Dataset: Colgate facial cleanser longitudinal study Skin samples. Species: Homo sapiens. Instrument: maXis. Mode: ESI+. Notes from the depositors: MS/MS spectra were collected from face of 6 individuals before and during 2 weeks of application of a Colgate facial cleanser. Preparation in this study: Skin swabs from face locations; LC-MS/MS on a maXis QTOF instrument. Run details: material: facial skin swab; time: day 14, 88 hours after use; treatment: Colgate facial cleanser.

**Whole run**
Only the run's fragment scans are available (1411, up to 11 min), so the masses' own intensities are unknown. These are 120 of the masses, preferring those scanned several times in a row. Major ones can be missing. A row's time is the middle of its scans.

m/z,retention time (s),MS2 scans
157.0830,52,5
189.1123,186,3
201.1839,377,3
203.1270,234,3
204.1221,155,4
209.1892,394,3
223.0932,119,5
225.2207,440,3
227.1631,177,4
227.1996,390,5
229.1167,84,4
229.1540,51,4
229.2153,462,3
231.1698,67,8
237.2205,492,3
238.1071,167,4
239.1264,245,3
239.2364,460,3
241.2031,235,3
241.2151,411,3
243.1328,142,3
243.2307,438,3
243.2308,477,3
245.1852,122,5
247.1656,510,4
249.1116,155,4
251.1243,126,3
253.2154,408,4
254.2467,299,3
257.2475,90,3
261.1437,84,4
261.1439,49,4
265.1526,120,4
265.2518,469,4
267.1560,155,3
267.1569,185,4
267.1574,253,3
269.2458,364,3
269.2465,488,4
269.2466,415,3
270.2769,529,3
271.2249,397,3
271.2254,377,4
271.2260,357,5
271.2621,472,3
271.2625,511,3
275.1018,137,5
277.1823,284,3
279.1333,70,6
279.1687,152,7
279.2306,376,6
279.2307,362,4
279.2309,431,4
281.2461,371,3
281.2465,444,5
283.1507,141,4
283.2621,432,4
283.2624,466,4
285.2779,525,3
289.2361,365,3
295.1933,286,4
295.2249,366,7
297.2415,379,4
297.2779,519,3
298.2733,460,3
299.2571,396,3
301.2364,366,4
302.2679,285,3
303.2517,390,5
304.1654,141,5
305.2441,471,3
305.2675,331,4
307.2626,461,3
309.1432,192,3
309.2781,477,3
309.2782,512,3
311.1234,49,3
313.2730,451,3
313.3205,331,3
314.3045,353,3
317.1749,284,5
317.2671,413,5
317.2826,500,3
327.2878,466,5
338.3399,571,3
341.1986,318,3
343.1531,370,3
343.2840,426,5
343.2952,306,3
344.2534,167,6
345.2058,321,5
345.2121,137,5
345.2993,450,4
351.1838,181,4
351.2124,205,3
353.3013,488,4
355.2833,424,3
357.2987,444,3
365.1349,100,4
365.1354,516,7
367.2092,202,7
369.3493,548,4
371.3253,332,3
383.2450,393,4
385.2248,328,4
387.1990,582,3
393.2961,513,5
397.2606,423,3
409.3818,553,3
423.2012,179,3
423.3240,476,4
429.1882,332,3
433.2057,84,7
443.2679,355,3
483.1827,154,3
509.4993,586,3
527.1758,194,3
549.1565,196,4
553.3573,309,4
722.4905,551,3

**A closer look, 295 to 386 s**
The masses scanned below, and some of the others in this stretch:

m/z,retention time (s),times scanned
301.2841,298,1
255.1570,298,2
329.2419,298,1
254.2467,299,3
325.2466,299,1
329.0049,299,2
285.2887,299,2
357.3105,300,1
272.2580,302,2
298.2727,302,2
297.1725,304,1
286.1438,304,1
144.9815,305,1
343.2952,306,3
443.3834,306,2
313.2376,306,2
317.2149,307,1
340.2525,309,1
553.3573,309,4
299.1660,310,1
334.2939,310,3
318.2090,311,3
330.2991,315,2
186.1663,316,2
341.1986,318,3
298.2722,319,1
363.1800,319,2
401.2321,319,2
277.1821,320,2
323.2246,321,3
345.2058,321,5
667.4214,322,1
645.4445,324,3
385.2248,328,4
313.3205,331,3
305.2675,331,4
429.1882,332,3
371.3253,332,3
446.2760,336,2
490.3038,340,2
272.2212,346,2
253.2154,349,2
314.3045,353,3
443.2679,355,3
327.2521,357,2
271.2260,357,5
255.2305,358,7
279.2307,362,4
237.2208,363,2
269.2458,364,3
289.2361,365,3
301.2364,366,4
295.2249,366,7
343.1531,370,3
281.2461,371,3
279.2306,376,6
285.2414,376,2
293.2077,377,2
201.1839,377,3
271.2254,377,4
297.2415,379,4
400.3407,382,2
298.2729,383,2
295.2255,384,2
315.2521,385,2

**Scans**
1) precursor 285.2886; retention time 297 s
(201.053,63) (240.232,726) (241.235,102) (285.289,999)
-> Likely N-[3-(Dimethylamino)propyl]dodecanamide, CCCCCCCCCCCC(=O)NCCCN(C)C or a close isomer (C17H36N2O, [M+H]+). Estimated probability 0.90.
Assigned peaks: m/z 240.232 C15H30NO+ (loss of C2H7N); m/z 285.289 precursor

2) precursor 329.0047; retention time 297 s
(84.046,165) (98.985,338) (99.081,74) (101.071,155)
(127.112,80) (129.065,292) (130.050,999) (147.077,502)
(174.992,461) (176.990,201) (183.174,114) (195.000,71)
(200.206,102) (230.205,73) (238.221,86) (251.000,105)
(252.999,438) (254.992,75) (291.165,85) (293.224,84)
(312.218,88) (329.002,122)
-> By mass alone: 127.112 C8H15O+, 101.071 C4H9N2O+, 99.081 C6H11O+.

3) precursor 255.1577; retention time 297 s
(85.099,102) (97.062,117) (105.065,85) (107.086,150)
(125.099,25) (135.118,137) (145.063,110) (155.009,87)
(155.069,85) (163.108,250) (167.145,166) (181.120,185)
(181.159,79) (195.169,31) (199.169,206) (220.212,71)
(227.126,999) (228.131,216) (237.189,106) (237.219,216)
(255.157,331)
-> Tentative composition C12H24NaO4+. This scan alone may not settle the call. Estimated probability 0.71.
Assigned peaks: m/z 97.062 C4H10NaO+; m/z 107.086 C8H11+; m/z 163.108 C9H16NaO+ (loss of C3H8O3); m/z 181.159 C12H21O+; m/z 227.126 C10H20NaO4+ (loss of C2H4); m/z 255.157 precursor

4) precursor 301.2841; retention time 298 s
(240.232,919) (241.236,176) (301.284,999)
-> Likely lauramidopropyl dimethylamine oxide, CCCCCCCCCCCC(=O)NCCC[N+](C)(C)[O-] or a close isomer (C17H36N2O2, [M+H]+). Estimated probability 0.76.
Assigned peaks: m/z 240.232 C15H30NO+ (loss of C2H7NO); m/z 301.284 precursor

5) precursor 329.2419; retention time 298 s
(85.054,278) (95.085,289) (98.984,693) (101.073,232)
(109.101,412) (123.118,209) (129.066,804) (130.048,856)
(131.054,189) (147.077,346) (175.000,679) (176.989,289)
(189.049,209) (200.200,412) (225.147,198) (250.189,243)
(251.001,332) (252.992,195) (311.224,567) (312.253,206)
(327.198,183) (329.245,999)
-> Losses from the precursor: C5H7NO3 to 200.200. By mass alone: 109.101 C8H13+, 95.085 C7H11+.

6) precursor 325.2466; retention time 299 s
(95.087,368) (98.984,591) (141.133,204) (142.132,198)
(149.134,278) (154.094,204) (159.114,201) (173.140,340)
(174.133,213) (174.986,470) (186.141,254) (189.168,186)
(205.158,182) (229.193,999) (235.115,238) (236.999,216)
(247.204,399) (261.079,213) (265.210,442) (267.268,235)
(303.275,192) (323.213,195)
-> Tentative composition C18H33N2O3+. This scan alone may not settle the call. Some main peaks are unassigned, so the spectrum may be mixed.

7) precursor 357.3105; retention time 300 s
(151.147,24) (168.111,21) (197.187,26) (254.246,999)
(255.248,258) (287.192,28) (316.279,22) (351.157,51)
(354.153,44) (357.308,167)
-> Likely formula C20H40N2O3 ([M+H]+, ion C20H41N2O3+). This scan alone may not settle the call. Estimated probability 0.88.
Assigned peaks: m/z 254.246 C16H32NO+; m/z 357.308 precursor

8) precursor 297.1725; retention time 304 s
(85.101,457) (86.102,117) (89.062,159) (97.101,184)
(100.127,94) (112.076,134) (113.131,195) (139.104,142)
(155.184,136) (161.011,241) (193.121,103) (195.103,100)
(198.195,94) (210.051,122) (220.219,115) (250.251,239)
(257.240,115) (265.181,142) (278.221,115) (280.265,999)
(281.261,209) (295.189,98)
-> By mass alone: 113.131 C8H17+, 97.101 C7H13+, 85.101 C6H13+.

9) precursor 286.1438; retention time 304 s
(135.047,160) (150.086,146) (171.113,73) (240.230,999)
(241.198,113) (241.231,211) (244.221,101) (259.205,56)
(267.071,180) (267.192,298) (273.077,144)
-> Ion formula C17H20NO3+; adduct and structure open. This scan alone may not settle the call. Some main peaks are unassigned, so the spectrum may be mixed.

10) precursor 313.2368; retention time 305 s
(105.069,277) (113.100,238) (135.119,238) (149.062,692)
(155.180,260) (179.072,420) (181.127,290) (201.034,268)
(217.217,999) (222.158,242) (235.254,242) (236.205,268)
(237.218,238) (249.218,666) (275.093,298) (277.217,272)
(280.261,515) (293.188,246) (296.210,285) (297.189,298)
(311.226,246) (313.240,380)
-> Tentative composition C18H33O4+. Some main peaks are unassigned, so the spectrum may be mixed.

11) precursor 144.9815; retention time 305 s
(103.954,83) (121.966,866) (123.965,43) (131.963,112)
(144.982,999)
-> Likely inorganic or metal-containing ion. Estimated probability 0.80.

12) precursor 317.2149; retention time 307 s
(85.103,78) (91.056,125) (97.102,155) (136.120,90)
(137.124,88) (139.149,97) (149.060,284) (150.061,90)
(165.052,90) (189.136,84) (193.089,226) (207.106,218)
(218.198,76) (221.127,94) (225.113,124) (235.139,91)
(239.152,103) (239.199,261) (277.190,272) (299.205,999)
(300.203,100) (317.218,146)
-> Tentative composition C17H33O3S+. This scan alone may not settle the call. Estimated probability 0.80.
Assigned peaks: m/z 91.056 C4H11S+; m/z 193.089 C8H17O3S+; m/z 207.106 C9H19O3S+; m/z 239.199 C15H27O2+ (loss of C2H6OS); m/z 299.205 C17H31O2S+ (loss of H2O)

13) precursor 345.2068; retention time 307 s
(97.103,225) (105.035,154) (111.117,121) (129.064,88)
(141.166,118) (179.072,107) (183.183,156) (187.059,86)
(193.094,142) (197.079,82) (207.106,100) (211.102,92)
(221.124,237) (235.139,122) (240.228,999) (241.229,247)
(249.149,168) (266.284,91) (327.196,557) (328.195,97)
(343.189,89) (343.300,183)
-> Tentative composition C21H29O4+. Some main peaks are unassigned, so the spectrum may be mixed.

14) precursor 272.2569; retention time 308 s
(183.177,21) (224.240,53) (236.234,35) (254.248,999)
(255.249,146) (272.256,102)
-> Likely formula C16H33NO2 ([M+H]+, ion C16H34NO2+). This scan alone may not settle the call. Estimated probability 0.91.
Assigned peaks: m/z 254.248 C16H32NO+ (loss of H2O); m/z 272.256 precursor

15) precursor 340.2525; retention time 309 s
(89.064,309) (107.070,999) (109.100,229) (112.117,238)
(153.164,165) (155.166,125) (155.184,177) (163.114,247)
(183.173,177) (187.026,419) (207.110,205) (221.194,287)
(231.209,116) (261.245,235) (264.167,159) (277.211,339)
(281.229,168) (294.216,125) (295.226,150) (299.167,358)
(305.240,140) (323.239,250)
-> By mass alone: 153.164 C11H21+, 109.100 C8H13+, 107.070 C4H11O3+.

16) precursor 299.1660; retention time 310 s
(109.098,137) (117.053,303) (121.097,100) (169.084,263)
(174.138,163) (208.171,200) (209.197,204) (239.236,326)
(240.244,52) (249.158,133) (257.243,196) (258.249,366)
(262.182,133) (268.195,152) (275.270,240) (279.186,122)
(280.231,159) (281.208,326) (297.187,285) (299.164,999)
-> Tentative composition C19H23O3+. This scan alone may not settle the call. Some main peaks are unassigned, so the spectrum may be mixed.

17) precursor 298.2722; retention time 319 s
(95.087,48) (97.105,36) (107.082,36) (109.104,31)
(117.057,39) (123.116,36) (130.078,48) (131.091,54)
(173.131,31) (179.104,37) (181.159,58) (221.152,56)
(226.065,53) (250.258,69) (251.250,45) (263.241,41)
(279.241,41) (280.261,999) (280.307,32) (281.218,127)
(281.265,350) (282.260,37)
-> Ion formula C18H36NO2+; adduct and structure open. This scan alone may not settle the call. Estimated probability 0.95.
Assigned peaks: m/z 181.159 C12H21O+; m/z 280.261 C18H34NO+ (loss of H2O)
Ranked candidates for C18H35NO2 [M+H]+: Cassine, CC(=O)CCCCCCCCCCC1CCC(O)C(C)N1, p=0.12; none of these, p=0.88

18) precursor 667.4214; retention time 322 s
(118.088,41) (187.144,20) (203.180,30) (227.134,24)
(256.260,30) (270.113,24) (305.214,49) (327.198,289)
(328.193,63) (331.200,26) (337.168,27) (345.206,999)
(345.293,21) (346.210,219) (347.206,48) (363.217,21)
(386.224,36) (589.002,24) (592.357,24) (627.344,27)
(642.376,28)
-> Ion formula C32H68NaO8S2+; adduct and structure open. This ion alone may not settle the call. Estimated probability 0.93.
Assigned peaks: m/z 305.214 C16H33O3S+

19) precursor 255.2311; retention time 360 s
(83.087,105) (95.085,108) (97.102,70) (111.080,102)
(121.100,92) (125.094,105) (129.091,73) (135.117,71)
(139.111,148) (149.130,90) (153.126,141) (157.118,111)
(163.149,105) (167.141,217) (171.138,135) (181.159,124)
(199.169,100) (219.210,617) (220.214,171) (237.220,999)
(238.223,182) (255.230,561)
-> Ion formula C16H31O2+; adduct and structure open. Estimated probability 1.00.
Assigned peaks: m/z 95.085 C7H11+; m/z 97.102 C7H13+; m/z 111.080 C7H11O+; m/z 121.100 C9H13+; m/z 125.094 C8H13O+; m/z 129.091 C7H13O2+; m/z 135.117 C10H15+; m/z 139.111 C9H15O+; m/z 153.126 C10H17O+; m/z 171.138 C10H19O2+ (loss of C6H12); m/z 181.159 C12H21O+ (loss of C4H10O); m/z 199.169 C12H23O2+ (loss of C4H8); m/z 219.210 C16H27+ (loss of 2 H2O); m/z 237.220 C16H29O+ (loss of H2O); m/z 255.230 precursor

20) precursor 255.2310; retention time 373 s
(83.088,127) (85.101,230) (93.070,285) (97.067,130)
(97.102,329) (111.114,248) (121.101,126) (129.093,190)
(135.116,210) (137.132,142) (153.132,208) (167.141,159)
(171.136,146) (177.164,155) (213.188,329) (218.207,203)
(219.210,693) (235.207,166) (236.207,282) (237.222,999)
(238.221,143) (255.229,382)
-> Ion formula C16H31O2+; adduct and structure open. Estimated probability 1.00. Class: Lactones.
Assigned peaks: m/z 85.101 C6H13+; m/z 93.070 C7H9+; m/z 97.102 C7H13+; m/z 121.101 C9H13+; m/z 135.116 C10H15+; m/z 137.132 C10H17+; m/z 167.141 C11H19O+ (loss of C5H12O); m/z 171.136 C10H19O2+ (loss of C6H12); m/z 177.164 C13H21+; m/z 219.210 C16H27+ (loss of 2 H2O); m/z 237.222 C16H29O+ (loss of H2O); m/z 255.229 precursor
Ranked candidates for C16H30O2 [M+H]+: 5-hexadecanolide, CCCCCCCCCCCC1CCCC(=O)O1, p=0.20; 5-Dodecyldihydro-2(3H)-furanone, CCCCCCCCCCCCC1CCC(=O)O1, p=0.04; none of these, p=0.76

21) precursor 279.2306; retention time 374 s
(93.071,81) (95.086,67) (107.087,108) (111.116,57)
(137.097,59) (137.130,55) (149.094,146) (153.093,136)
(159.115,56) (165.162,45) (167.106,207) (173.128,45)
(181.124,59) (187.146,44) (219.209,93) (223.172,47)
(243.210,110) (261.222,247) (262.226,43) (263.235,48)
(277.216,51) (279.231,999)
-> Ion formula C18H31O2+; adduct and structure open. Estimated probability 1.00.
Assigned peaks: m/z 95.086 C7H11+; m/z 111.116 C8H15+; m/z 137.097 C9H13O+; m/z 149.094 C10H13O+; m/z 165.162 C12H21+; m/z 167.106 C10H15O2+; m/z 219.209 C16H27+ (loss of C2H4O2); m/z 243.210 C18H27+ (loss of 2 H2O); m/z 261.222 C18H29O+ (loss of H2O); m/z 279.231 precursor

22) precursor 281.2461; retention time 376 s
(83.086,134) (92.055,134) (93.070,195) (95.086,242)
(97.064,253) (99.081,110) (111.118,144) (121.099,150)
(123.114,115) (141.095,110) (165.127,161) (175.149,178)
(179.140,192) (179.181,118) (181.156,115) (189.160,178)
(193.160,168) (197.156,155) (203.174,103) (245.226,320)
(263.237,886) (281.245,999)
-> Ion formula C18H33O2+; adduct and structure open. Estimated probability 0.96.
Assigned peaks: m/z 83.086 C6H11+; m/z 93.070 C7H9+; m/z 95.086 C7H11+; m/z 97.064 C6H9O+; m/z 99.081 C6H11O+; m/z 111.118 C8H15+; m/z 165.127 C11H17O+; m/z 245.226 C18H29+ (loss of 2 H2O); m/z 263.237 C18H31O+ (loss of H2O); m/z 281.245 precursor

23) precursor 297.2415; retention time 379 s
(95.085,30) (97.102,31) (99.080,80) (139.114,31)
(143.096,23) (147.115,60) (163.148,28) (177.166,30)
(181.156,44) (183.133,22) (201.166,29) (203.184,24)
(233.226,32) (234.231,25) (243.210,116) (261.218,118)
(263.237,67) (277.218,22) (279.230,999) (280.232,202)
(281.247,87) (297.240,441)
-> Ion formula C18H33O3+; adduct and structure open. Estimated probability 1.00.
Assigned peaks: m/z 99.080 C6H11O+; m/z 147.115 C11H15+; m/z 243.210 C18H27+ (loss of 3 H2O); m/z 261.218 C18H29O+ (loss of 2 H2O); m/z 279.230 C18H31O2+ (loss of H2O); m/z 297.240 precursor

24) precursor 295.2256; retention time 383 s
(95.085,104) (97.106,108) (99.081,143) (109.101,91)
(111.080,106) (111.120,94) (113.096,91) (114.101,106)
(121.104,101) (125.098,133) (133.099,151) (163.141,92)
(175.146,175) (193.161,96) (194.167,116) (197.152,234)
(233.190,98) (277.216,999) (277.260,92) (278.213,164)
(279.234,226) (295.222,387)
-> Ion formula C18H31O3+; adduct and structure open. Estimated probability 0.99.
Assigned peaks: m/z 95.085 C7H11+; m/z 99.081 C6H11O+; m/z 109.101 C8H13+; m/z 111.080 C7H11O+; m/z 113.096 C7H13O+; m/z 133.099 C10H13+; m/z 197.152 C12H21O2+ (loss of C6H10O); m/z 233.190 C16H25O+ (loss of C2H6O2); m/z 277.216 C18H29O2+ (loss of H2O); m/z 295.222 precursor

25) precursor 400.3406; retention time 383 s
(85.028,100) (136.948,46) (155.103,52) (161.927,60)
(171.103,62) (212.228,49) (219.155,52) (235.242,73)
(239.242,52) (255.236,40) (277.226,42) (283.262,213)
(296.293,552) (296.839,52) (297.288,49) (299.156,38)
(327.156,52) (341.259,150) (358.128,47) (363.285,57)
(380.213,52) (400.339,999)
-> Ion formula C23H46NO4+; adduct and structure open. Estimated probability 0.95. Class: Fatty Acyls.
Assigned peaks: m/z 85.028 C4H5O2+; m/z 235.242 C17H31+; m/z 283.262 C18H35O2+; m/z 296.293 C19H38NO+; m/z 400.339 precursor

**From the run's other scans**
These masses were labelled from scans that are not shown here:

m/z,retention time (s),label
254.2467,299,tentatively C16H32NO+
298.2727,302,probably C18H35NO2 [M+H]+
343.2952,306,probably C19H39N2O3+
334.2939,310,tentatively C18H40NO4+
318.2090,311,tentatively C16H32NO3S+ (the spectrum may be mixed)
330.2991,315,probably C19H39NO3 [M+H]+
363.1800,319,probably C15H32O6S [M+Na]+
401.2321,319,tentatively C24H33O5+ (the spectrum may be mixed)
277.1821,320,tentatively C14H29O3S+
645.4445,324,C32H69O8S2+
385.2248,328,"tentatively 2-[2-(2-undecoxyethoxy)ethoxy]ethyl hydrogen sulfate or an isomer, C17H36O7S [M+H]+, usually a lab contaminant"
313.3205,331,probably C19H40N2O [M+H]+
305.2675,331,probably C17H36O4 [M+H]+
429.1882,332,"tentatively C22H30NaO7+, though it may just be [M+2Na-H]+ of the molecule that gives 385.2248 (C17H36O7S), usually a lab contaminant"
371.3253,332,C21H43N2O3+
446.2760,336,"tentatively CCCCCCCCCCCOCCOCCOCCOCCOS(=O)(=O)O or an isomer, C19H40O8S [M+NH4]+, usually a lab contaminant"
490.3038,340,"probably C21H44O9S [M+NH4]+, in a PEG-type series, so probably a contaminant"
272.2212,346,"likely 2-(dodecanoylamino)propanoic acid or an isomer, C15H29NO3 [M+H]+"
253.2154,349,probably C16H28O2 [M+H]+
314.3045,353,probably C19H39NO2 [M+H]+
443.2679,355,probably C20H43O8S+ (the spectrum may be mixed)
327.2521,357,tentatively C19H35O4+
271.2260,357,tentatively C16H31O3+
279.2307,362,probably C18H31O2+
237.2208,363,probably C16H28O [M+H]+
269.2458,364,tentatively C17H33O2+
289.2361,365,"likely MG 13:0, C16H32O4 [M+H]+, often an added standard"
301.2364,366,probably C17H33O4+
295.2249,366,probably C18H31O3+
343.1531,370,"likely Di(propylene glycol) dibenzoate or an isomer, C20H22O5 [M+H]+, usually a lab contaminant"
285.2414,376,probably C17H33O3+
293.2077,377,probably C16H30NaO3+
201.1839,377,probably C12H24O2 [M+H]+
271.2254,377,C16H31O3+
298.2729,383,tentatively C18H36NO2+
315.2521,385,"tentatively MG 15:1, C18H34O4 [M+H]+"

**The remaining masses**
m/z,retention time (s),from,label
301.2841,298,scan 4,"likely lauramidopropyl dimethylamine oxide or an isomer, C17H36N2O2 [M+H]+, usually a lab contaminant"
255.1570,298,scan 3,tentatively C12H24NaO4+
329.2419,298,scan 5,not assigned
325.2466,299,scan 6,tentatively C18H33N2O3+ (the spectrum may be mixed)
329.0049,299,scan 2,not assigned
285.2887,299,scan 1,"likely N-[3-(Dimethylamino)propyl]dodecanamide or an isomer, C17H36N2O [M+H]+, usually a lab contaminant"
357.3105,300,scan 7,probably C20H40N2O3 [M+H]+
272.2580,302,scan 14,probably C16H33NO2 [M+H]+
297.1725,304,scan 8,not assigned
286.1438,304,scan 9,probably C17H20NO3+ (the spectrum may be mixed)
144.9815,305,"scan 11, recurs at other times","probably an inorganic or metal-containing ion (perhaps background, or a peak's tail)"
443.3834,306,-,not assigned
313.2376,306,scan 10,tentatively C18H33O4+ (the spectrum may be mixed)
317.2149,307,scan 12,tentatively C17H33O3S+
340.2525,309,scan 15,not assigned
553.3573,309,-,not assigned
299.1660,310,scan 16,tentatively C19H23O3+ (the spectrum may be mixed)
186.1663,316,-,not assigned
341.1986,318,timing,probably [M+H]+ of the molecule that gives 363.1800 (C15H32O6S)
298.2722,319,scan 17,probably C18H36NO2+
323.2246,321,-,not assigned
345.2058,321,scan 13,tentatively C21H29O4+ (the spectrum may be mixed)
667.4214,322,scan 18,probably C32H68NaO8S2+
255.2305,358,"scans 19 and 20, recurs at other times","C16H31O2+ (perhaps background, or a peak's tail)"
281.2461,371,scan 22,C18H33O2+
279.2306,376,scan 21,C18H31O2+
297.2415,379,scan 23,C18H33O3+
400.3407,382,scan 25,C23H46NO4+
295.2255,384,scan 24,C18H31O3+

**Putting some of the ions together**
- At 319 s, 2 masses probably come from one molecule, C15H32O6S: 363.1800 [M+Na]+ and 341.1986 [M+H]+.